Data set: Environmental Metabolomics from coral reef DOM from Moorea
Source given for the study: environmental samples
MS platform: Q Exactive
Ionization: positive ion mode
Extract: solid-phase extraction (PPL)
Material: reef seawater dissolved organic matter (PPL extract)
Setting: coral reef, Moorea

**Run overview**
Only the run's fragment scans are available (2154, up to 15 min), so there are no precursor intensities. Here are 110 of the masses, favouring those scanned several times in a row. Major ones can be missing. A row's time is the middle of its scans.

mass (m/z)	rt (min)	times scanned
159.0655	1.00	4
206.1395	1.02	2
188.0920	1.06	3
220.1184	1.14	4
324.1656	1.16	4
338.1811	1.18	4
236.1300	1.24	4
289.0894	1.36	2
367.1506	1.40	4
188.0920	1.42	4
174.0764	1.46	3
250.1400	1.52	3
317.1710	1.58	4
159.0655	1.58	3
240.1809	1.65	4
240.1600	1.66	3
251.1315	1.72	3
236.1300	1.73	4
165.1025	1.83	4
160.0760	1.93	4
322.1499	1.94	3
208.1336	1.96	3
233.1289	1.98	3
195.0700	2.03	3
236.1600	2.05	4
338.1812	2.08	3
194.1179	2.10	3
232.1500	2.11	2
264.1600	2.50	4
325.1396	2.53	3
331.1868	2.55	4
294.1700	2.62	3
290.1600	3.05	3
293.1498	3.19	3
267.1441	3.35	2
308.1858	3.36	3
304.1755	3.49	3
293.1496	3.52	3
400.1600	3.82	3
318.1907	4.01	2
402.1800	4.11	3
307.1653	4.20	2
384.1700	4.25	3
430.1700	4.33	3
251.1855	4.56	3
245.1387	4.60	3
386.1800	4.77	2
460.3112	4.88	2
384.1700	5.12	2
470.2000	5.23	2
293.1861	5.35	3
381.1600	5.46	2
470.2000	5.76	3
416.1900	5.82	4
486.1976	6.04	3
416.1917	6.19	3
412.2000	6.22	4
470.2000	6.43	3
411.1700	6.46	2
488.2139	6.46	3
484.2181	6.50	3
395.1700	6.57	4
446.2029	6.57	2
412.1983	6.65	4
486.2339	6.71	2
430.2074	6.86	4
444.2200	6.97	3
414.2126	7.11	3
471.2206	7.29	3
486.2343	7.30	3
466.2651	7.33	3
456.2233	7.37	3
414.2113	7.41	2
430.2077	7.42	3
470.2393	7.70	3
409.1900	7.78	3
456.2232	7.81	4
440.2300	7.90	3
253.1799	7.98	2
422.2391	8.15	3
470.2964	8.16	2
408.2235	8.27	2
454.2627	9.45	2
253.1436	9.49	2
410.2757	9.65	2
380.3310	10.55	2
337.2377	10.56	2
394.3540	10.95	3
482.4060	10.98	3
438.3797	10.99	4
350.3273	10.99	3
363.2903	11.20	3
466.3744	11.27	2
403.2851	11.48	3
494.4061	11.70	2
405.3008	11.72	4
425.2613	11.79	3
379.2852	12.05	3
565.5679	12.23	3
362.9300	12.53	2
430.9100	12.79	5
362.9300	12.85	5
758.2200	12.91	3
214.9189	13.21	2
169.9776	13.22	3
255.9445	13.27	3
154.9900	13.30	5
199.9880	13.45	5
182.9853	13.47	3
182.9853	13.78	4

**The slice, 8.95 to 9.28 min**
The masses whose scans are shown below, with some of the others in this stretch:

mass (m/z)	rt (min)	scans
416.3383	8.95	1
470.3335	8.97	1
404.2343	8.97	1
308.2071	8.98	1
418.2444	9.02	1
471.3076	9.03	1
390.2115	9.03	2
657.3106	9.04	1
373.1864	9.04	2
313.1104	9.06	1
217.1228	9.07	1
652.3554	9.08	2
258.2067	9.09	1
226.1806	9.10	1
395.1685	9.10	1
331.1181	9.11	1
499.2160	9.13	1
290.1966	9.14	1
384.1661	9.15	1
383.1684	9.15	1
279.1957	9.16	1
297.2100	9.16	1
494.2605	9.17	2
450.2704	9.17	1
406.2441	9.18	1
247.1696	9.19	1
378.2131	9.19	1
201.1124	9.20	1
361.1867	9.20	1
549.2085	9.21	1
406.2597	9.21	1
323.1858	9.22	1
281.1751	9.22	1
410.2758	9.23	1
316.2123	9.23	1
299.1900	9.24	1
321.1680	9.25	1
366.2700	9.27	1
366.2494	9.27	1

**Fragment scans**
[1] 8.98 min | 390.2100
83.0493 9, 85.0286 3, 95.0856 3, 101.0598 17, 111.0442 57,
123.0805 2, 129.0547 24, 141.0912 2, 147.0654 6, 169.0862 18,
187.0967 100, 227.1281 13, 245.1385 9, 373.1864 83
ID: Small ions: 169.0862 C9H13O3+, 147.0654 C6H11O4+, 129.0547 C6H9O3+, 111.0442 C6H7O2+, 101.0598 C5H9O2+, 83.0493 C5H7O+.

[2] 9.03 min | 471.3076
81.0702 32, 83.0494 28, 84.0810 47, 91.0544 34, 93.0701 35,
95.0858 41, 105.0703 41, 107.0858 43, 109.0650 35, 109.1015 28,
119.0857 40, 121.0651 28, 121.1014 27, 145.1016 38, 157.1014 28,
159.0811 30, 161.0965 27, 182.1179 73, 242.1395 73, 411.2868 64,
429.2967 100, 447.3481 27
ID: Ion C24H43N2O7+, likely [M+H]+ of C24H42N2O7; structure open. A better scan would help confirm this. Confidence 0.80.
Annotated peaks: 81.0702: C6H9+; 83.0494: C5H7O+; 84.0810: C5H10N+; 91.0544: C7H7+; 93.0701: C7H9+; 95.0858: C7H11+; 105.0703: C8H9+; 107.0858: C8H11+; 109.0650: C7H9O+; 109.1015: C8H13+; 119.0857: C9H11+; 121.0651: C8H9O+; 121.1014: C9H13+; 145.1016: C11H13+; 157.1014: C12H13+; 159.0811: C11H11O+; 161.0965: C11H13O+; 182.1179: C10H16NO2+; 242.1395: C12H20NO4+; 411.2868: C22H39N2O5+ loss of C2H4O2; 429.2967: C22H41N2O6+ loss of C2H2O

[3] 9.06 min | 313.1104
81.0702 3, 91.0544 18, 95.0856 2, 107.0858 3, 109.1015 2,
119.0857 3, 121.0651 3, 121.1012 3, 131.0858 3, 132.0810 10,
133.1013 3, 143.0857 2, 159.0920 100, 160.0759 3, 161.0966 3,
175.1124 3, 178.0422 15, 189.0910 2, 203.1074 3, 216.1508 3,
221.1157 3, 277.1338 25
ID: Mass differences fit HCl to 277.1338. Candidate ion formulas, none certain: C18H18ClN2O+ 0.76. Top candidate: [M+H]+ of C18H17ClN2O. Assuming C18H18ClN2O+: fragment formulas: 277.1338 C18H17N2O+, 178.0422 C10H9ClN+, 159.0920 C10H11N2+, 132.0810 C9H10N+, 91.0544 C7H7+.

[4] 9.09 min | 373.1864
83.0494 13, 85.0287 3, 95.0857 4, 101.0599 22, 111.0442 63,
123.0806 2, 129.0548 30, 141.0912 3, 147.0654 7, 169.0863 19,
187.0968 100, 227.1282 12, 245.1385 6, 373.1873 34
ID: Ion formula C18H29O8+; adduct and structure open. Confidence 0.96.
Annotated peaks: 83.0494: C5H7O+; 101.0599: C5H9O2+; 111.0442: C6H7O2+; 129.0548: C6H9O3+; 147.0654: C6H11O4+; 169.0863: C9H13O3+; 187.0968: C9H15O4+ loss of C9H14O4; 227.1282: C12H19O4+ loss of C6H10O4; 245.1385: C12H21O5+ loss of C6H8O3; 373.1873: C18H29O8+ (precursor)

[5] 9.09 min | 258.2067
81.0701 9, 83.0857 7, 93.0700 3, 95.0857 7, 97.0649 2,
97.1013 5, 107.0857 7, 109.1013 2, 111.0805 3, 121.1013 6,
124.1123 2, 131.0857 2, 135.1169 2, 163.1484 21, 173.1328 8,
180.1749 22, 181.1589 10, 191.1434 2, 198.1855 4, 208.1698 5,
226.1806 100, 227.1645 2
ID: Ion formula C14H28NO3+; adduct and structure open. Confidence 1.00. Likely class: Fatty Acyls.
Annotated peaks: 81.0701: C6H9+ loss of C8H19NO3; 83.0857: C6H11+ loss of C8H17NO3; 95.0857: C7H11+ loss of C7H17NO3; 97.1013: C7H13+ loss of C7H15NO3; 107.0857: C8H11+; 121.1013: C9H13+; 163.1484: C12H19+; 173.1328: C13H17+; 180.1749: C12H22N+ loss of C2H6O3; 181.1589: C12H21O+ loss of C2H7NO2; 208.1698: C13H22NO+; 226.1806: C13H24NO2+ loss of CH4O

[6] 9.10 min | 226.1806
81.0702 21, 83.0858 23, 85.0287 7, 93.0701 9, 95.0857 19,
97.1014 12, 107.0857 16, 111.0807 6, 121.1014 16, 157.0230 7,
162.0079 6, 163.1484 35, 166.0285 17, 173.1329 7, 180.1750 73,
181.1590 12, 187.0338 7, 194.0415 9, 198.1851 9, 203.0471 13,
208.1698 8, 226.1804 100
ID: Ion formula C13H24NO2+; adduct and structure open. Confidence 1.00.
Annotated peaks: 81.0702: C6H9+ loss of C7H15NO2; 83.0858: C6H11+ loss of C7H13NO2; 85.0287: C4H5O2+ loss of C9H19N; 93.0701: C7H9+ loss of C6H15NO2; 95.0857: C7H11+ loss of C6H13NO2; 97.1014: C7H13+ loss of C6H11NO2; 107.0857: C8H11+ loss of C5H13NO2; 111.0807: C7H11O+ loss of C6H13NO; 121.1014: C9H13+ loss of C4H11NO2; 163.1484: C12H19+ loss of CH5NO2; 173.1329: C13H17+ loss of 2 H2O + NH3; 180.1750: C12H22N+ loss of CH2O2; 181.1590: C12H21O+ loss of CH3NO; 198.1851: C12H24NO+ loss of CO; 208.1698: C13H22NO+ loss of H2O; 226.1804: C13H24NO2+ (precursor)

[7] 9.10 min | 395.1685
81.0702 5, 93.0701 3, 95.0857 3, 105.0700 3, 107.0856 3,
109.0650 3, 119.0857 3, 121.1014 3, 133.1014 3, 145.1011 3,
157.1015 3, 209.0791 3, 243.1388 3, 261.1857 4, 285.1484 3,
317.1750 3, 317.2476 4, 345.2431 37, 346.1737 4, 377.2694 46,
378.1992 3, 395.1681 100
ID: Best ion formula, uncertain: C18H28NaO8+. A better scan would help confirm this.

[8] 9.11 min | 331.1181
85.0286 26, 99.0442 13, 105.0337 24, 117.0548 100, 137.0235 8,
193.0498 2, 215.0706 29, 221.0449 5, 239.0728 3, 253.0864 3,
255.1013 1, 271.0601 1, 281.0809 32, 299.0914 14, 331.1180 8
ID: Ion C18H19O6+, likely [M+H]+ of C18H18O6; structure open. Confidence 0.99. Likely class: Benzene and substituted derivatives.
Annotated peaks: 85.0286: C4H5O2+; 99.0442: C5H7O2+; 105.0337: C7H5O+; 117.0548: C5H9O3+; 137.0235: C7H5O3+ loss of C11H14O3; 215.0706: C13H11O3+ loss of C5H8O3; 221.0449: C11H9O5+ loss of C7H10O; 281.0809: C17H13O4+; 299.0914: C17H15O5+ loss of CH4O; 331.1180: C18H19O6+ (precursor)

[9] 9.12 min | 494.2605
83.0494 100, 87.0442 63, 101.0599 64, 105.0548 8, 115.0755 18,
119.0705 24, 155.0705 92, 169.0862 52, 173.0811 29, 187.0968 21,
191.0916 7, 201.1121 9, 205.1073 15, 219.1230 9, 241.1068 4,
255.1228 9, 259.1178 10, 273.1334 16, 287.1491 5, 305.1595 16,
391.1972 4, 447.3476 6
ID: Ion C22H40NO11+, likely [M+NH4]+ of C22H36O11; structure open. Confidence 1.00. Likely class: Carboxylic acids and derivatives.
Annotated peaks: 83.0494: C5H7O+; 87.0442: C4H7O2+; 101.0599: C5H9O2+; 105.0548: C4H9O3+; 115.0755: C6H11O2+; 119.0705: C5H11O3+; 155.0705: C8H11O3+; 169.0862: C9H13O3+; 173.0811: C8H13O4+; 187.0968: C9H15O4+; 191.0916: C8H15O5+; 201.1121: C10H17O4+; 205.1073: C9H17O5+; 219.1230: C10H19O5+; 241.1068: C12H17O5+; 255.1228: C13H19O5+; 259.1178: C12H19O6+; 273.1334: C13H21O6+; 287.1491: C14H23O6+; 305.1595: C14H25O7+ loss of C8H15NO4

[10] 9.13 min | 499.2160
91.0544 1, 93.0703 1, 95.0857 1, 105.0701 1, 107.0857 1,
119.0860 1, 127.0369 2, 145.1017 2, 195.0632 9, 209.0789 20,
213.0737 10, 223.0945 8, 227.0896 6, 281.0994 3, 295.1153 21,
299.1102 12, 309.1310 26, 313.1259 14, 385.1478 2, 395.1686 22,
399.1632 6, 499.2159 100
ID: Comes out with scan 9, and together they fit one molecule, C22H36O11, as [M+NH4]+ there and [M+Na]+ here. That would make the ion C22H36NaO11+.
Annotated peaks: 91.0544: C7H7+; 93.0703: C7H9+; 95.0857: C7H11+; 105.0701: C8H9+; 107.0857: C8H11+; 119.0860: C9H11+; 127.0369: C4H8NaO3+; 145.1017: C11H13+; 195.0632: C8H12NaO4+; 209.0789: C9H14NaO4+; 213.0737: C8H14NaO5+; 223.0945: C10H16NaO4+; 227.0896: C9H16NaO5+; 281.0994: C12H18NaO6+; 295.1153: C13H20NaO6+; 299.1102: C12H20NaO7+; 309.1310: C14H22NaO6+ loss of C8H14O5; 313.1259: C13H22NaO7+ loss of C9H14O4; 385.1478: C16H26NaO9+ loss of C6H10O2; 395.1686: C18H28NaO8+ loss of C4H8O3; 399.1632: C17H28NaO9+ loss of C5H8O2; 499.2159: C22H36NaO11+ (precursor)

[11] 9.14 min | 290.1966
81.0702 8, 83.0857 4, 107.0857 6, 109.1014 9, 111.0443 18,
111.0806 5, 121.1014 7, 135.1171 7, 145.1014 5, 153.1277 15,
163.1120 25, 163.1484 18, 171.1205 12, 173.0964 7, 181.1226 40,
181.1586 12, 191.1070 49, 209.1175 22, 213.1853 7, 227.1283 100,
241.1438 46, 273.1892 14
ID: Ion C14H28NO5+, likely [M+NH4]+ of C14H24O5; structure open. Confidence 0.98.
Annotated peaks: 81.0702: C6H9+; 107.0857: C8H11+; 109.1014: C8H13+ loss of C6H15NO5; 111.0443: C6H7O2+; 111.0806: C7H11O+ loss of C7H17NO4; 121.1014: C9H13+; 135.1171: C10H15+; 145.1014: C11H13+; 153.1277: C10H17O+ loss of C4H11NO4; 163.1120: C11H15O+; 163.1484: C12H19+; 173.0964: C12H13O+; 181.1226: C11H17O2+; 181.1586: C12H21O+ loss of C2H7NO4; 191.1070: C12H15O2+; 209.1175: C12H17O3+; 213.1853: C13H25O2+ loss of CH3NO3; 227.1283: C12H19O4+; 241.1438: C13H21O4+

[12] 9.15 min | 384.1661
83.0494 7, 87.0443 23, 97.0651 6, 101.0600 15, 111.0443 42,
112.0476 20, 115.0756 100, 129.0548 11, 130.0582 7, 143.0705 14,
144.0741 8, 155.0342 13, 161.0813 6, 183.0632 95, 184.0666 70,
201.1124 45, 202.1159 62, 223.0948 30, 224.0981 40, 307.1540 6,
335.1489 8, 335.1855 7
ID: Small ions: 161.0813 C7H13O4+, 155.0342 C7H7O4+, 143.0705 C7H11O3+, 129.0548 C6H9O3+, 115.0756 C6H11O2+, 111.0443 C6H7O2+, 101.0600 C5H9O2+, 97.0651 C6H9O+, 87.0443 C4H7O2+, 83.0494 C5H7O+.

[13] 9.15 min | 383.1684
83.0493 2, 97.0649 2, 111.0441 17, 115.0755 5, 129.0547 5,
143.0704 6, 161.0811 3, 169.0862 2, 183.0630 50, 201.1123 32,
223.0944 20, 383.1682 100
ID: Ion C17H28NaO8+, likely [M+Na]+ of C17H28O8; structure open. Confidence 0.99.
Annotated peaks: 111.0441: C6H7O2+; 115.0755: C6H11O2+; 129.0547: C6H9O3+; 143.0704: C7H11O3+; 161.0811: C7H13O4+; 183.0630: C7H12NaO4+; 201.1123: C10H17O4+ loss of C7H11NaO4; 223.0944: C10H16NaO4+ loss of C7H12O4; 383.1682: C17H28NaO8+ (precursor)

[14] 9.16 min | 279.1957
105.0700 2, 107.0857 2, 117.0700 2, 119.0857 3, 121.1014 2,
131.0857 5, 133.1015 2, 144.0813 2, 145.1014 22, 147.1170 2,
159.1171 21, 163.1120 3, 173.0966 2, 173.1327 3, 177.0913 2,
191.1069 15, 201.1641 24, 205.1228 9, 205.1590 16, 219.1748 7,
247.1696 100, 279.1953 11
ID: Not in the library, but it fragments like Methyl jasmonate (CCC=CCC1C(=O)CCC1CC(=O)OC) offset by +54.0470 = +C4H6. That gives C17H26O3 ([M+H]+). Treat the relationship as a lead only.
Annotated peaks: 105.0700: C8H9+ loss of C9H18O3; 107.0857: C8H11+ loss of C9H16O3; 119.0857: C9H11+ loss of C8H16O3; 121.1014: C9H13+ loss of C8H14O3; 131.0857: C10H11+ loss of C7H16O3; 133.1015: C10H13+ loss of C7H14O3; 145.1014: C11H13+ loss of C6H14O3; 147.1170: C11H15+ loss of C6H12O3; 159.1171: C12H15+ loss of C5H12O3; 163.1120: C11H15O+ loss of C6H12O2; 173.1327: C13H17+ loss of C4H10O3; 191.1069: C12H15O2+ loss of C5H12O; 201.1641: C15H21+ loss of C2H6O3; 205.1228: C13H17O2+ loss of C4H10O; 205.1590: C14H21O+ loss of C3H6O2; 219.1748: C15H23O+ loss of C2H4O2; 247.1696: C16H23O2+ loss of CH4O; 279.1953: C17H27O3+ (precursor)

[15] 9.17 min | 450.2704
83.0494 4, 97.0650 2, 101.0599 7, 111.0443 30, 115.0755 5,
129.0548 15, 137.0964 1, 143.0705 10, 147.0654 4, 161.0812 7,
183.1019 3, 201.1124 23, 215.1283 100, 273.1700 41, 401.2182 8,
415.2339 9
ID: Ion C21H40NO9+, likely [M+NH4]+ of C21H36O9; structure open. Confidence 0.99.
Annotated peaks: 101.0599: C5H9O2+; 111.0443: C6H7O2+; 115.0755: C6H11O2+; 129.0548: C6H9O3+; 143.0705: C7H11O3+; 147.0654: C6H11O4+; 161.0812: C7H13O4+; 201.1124: C10H17O4+; 215.1283: C11H19O4+; 273.1700: C14H25O5+ loss of C7H15NO4; 401.2182: C20H33O8+; 415.2339: C21H35O8+ loss of H2O + NH3

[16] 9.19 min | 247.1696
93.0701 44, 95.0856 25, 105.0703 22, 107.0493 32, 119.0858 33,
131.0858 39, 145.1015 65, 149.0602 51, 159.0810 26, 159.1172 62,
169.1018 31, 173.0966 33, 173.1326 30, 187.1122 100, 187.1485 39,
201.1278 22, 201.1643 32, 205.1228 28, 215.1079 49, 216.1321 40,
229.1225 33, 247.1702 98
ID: Ion formula C16H23O2+; adduct and structure open. Confidence 1.00.
Annotated peaks: 93.0701: C7H9+ loss of C9H14O2; 95.0856: C7H11+ loss of C9H12O2; 105.0703: C8H9+ loss of C8H14O2; 107.0493: C7H7O+ loss of C9H16O; 119.0858: C9H11+ loss of C7H12O2; 131.0858: C10H11+ loss of C6H12O2; 145.1015: C11H13+ loss of C5H10O2; 149.0602: C9H9O2+ loss of C7H14; 159.0810: C11H11O+ loss of C5H12O; 159.1172: C12H15+ loss of C4H8O2; 169.1018: C13H13+; 173.0966: C12H13O+ loss of C4H10O; 173.1326: C13H17+ loss of C3H6O2; 187.1122: C13H15O+ loss of C3H8O; 187.1485: C14H19+ loss of C2H4O2; 201.1278: C14H17O+ loss of C2H6O; 201.1643: C15H21+ loss of CH2O2; 205.1228: C13H17O2+ loss of C3H6; 247.1702: C16H23O2+ (precursor)

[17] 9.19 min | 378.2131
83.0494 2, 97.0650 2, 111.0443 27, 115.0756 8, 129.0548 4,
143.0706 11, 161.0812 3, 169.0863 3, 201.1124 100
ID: Elutes with scan 13, and the two masses fit one molecule, C17H28O8, as [M+Na]+ there and [M+NH4]+ here. That would make the ion C17H32NO8+.
Annotated peaks: 111.0443: C6H7O2+; 115.0756: C6H11O2+; 143.0706: C7H11O3+; 201.1124: C10H17O4+ loss of C7H15NO4

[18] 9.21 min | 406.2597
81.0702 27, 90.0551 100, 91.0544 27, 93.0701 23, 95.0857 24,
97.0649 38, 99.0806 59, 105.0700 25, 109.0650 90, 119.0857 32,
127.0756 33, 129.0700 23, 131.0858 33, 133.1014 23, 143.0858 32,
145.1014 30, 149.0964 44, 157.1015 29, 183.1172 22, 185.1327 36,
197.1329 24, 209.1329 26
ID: Ion formula C23H36NO5+; adduct and structure open. Confidence 1.00.
Annotated peaks: 81.0702: C6H9+; 90.0551: C3H8NO2+; 91.0544: C7H7+; 93.0701: C7H9+; 95.0857: C7H11+; 97.0649: C6H9O+; 99.0806: C6H11O+; 105.0700: C8H9+; 109.0650: C7H9O+; 119.0857: C9H11+; 127.0756: C7H11O2+; 129.0700: C10H9+; 131.0858: C10H11+; 133.1014: C10H13+; 143.0858: C11H11+; 145.1014: C11H13+; 149.0964: C10H13O+; 157.1015: C12H13+; 183.1172: C14H15+; 185.1327: C14H17+; 197.1329: C15H17+; 209.1329: C16H17+

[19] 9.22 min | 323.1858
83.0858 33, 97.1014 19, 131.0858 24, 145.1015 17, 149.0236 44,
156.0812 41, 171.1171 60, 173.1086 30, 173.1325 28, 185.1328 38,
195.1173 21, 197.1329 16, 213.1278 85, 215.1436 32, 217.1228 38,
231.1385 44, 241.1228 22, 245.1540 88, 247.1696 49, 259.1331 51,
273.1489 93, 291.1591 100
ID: Ion C18H27O5+, likely [M+H]+ of C18H26O5; structure open. Confidence 0.83.
Annotated peaks: 83.0858: C6H11+; 97.1014: C7H13+; 131.0858: C10H11+ loss of C8H16O5; 145.1015: C11H13+ loss of C7H14O5; 149.0236: C8H5O3+ loss of C10H22O2; 171.1171: C13H15+ loss of C5H12O5; 173.1325: C13H17+ loss of C5H10O5; 185.1328: C14H17+ loss of C4H10O5; 195.1173: C15H15+; 197.1329: C15H17+; 213.1278: C15H17O+; 215.1436: C15H19O+ loss of C3H8O4; 217.1228: C14H17O2+ loss of C4H10O3; 231.1385: C15H19O2+ loss of C3H8O3; 241.1228: C16H17O2+; 245.1540: C16H21O2+ loss of C2H6O3; 247.1696: C16H23O2+ loss of C2H4O3; 259.1331: C16H19O3+; 273.1489: C17H21O3+; 291.1591: C17H23O4+ loss of CH4O

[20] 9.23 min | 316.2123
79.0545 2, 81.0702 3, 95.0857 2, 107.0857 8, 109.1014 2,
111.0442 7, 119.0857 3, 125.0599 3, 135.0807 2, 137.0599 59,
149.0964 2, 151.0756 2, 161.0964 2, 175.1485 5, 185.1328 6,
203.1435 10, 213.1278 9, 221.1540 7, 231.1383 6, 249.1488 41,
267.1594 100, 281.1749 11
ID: Ion formula C16H30NO5+; adduct and structure open. Confidence 1.00.
Annotated peaks: 107.0857: C8H11+; 111.0442: C6H7O2+; 137.0599: C8H9O2+; 175.1485: C13H19+; 185.1328: C14H17+; 203.1435: C14H19O+; 213.1278: C15H17O+; 221.1540: C14H21O2+; 231.1383: C15H19O2+; 249.1488: C15H21O3+; 267.1594: C15H23O4+; 281.1749: C16H25O4+ loss of H2O + NH3

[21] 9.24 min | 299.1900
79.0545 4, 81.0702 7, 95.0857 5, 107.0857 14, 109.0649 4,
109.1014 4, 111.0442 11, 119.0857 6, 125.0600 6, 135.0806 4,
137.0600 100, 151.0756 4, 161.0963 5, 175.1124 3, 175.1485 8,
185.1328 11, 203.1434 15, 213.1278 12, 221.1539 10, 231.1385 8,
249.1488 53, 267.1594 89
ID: Small ions: 119.0857 C9H11+, 107.0857 C8H11+, 81.0702 C6H9+.

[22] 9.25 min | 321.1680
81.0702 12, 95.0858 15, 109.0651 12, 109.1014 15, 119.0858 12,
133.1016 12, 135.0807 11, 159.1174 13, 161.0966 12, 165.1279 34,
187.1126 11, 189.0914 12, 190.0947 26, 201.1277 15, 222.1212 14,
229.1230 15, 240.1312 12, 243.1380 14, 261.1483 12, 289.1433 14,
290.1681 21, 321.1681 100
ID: Best ion formula, uncertain: C16H26NaO5+. A better scan would help confirm this. Confidence 0.70.
Annotated peaks: 81.0702: C6H9+; 95.0858: C7H11+; 109.0651: C7H9O+; 109.1014: C8H13+; 119.0858: C9H11+; 133.1016: C10H13+ loss of C6H13NaO5; 135.0807: C9H11O+ loss of C7H15NaO4; 159.1174: C12H15+; 161.0966: C11H13O+; 165.1279: C11H17O+ loss of C5H9NaO4; 187.1126: C13H15O+; 201.1277: C14H17O+; 229.1230: C15H17O2+; 243.1380: C16H19O2+; 261.1483: C16H21O3+; 321.1681: C16H26NaO5+ (precursor)

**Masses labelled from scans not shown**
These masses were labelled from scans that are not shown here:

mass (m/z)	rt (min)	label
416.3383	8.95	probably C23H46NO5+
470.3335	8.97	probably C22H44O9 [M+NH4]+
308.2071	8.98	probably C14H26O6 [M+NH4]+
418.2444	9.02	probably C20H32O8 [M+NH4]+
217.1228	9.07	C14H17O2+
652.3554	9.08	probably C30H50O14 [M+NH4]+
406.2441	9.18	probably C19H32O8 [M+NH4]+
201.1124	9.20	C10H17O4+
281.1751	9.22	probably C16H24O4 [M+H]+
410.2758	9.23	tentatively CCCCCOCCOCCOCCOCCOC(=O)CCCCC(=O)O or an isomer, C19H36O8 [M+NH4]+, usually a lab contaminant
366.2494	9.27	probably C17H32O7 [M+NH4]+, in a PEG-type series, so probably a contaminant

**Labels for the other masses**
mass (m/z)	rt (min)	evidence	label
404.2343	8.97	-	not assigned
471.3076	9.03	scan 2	probably C24H42N2O7 [M+H]+
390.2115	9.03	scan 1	not assigned
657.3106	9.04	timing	probably [M+Na]+ of the molecule that gives 652.3554 (C30H50O14)
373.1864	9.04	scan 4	C18H29O8+
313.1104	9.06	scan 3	not assigned
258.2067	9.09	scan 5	C14H28NO3+
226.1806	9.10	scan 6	C13H24NO2+
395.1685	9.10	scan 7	tentatively C18H28NaO8+
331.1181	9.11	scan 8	probably C18H18O6 [M+H]+
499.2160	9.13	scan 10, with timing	probably [M+Na]+ of the molecule that gives 494.2605 (C22H36O11)
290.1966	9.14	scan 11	probably C14H24O5 [M+NH4]+
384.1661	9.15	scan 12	not assigned
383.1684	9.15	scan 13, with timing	probably [M+Na]+ of the molecule that gives 378.2131 (C17H28O8)
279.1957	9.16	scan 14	probably C17H26O3 [M+H]+
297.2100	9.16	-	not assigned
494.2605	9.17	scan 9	probably C22H36O11 [M+NH4]+
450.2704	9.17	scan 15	probably C21H36O9 [M+NH4]+
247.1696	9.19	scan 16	C16H23O2+
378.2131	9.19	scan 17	probably C17H28O8 [M+NH4]+
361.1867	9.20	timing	probably [M+H]+ of the molecule that gives 378.2131 (C17H28O8)
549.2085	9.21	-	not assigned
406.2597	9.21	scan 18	C23H36NO5+
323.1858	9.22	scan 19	probably C18H26O5 [M+H]+
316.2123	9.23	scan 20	C16H30NO5+
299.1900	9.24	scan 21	not assigned
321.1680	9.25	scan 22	tentatively C16H26NaO5+
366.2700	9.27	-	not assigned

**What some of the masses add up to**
- At 9.08 min, 2 masses probably come from one molecule, C30H50O14: 652.3554 [M+NH4]+ and 657.3106 [M+Na]+.
- At 9.17 min, 2 masses probably come from one molecule, C22H36O11: 494.2605 [M+NH4]+ and 499.2160 [M+Na]+.
- At 9.19 min, 3 masses probably come from one molecule, C17H28O8: 378.2131 [M+NH4]+, 361.1867 [M+H]+ and 383.1684 [M+Na]+.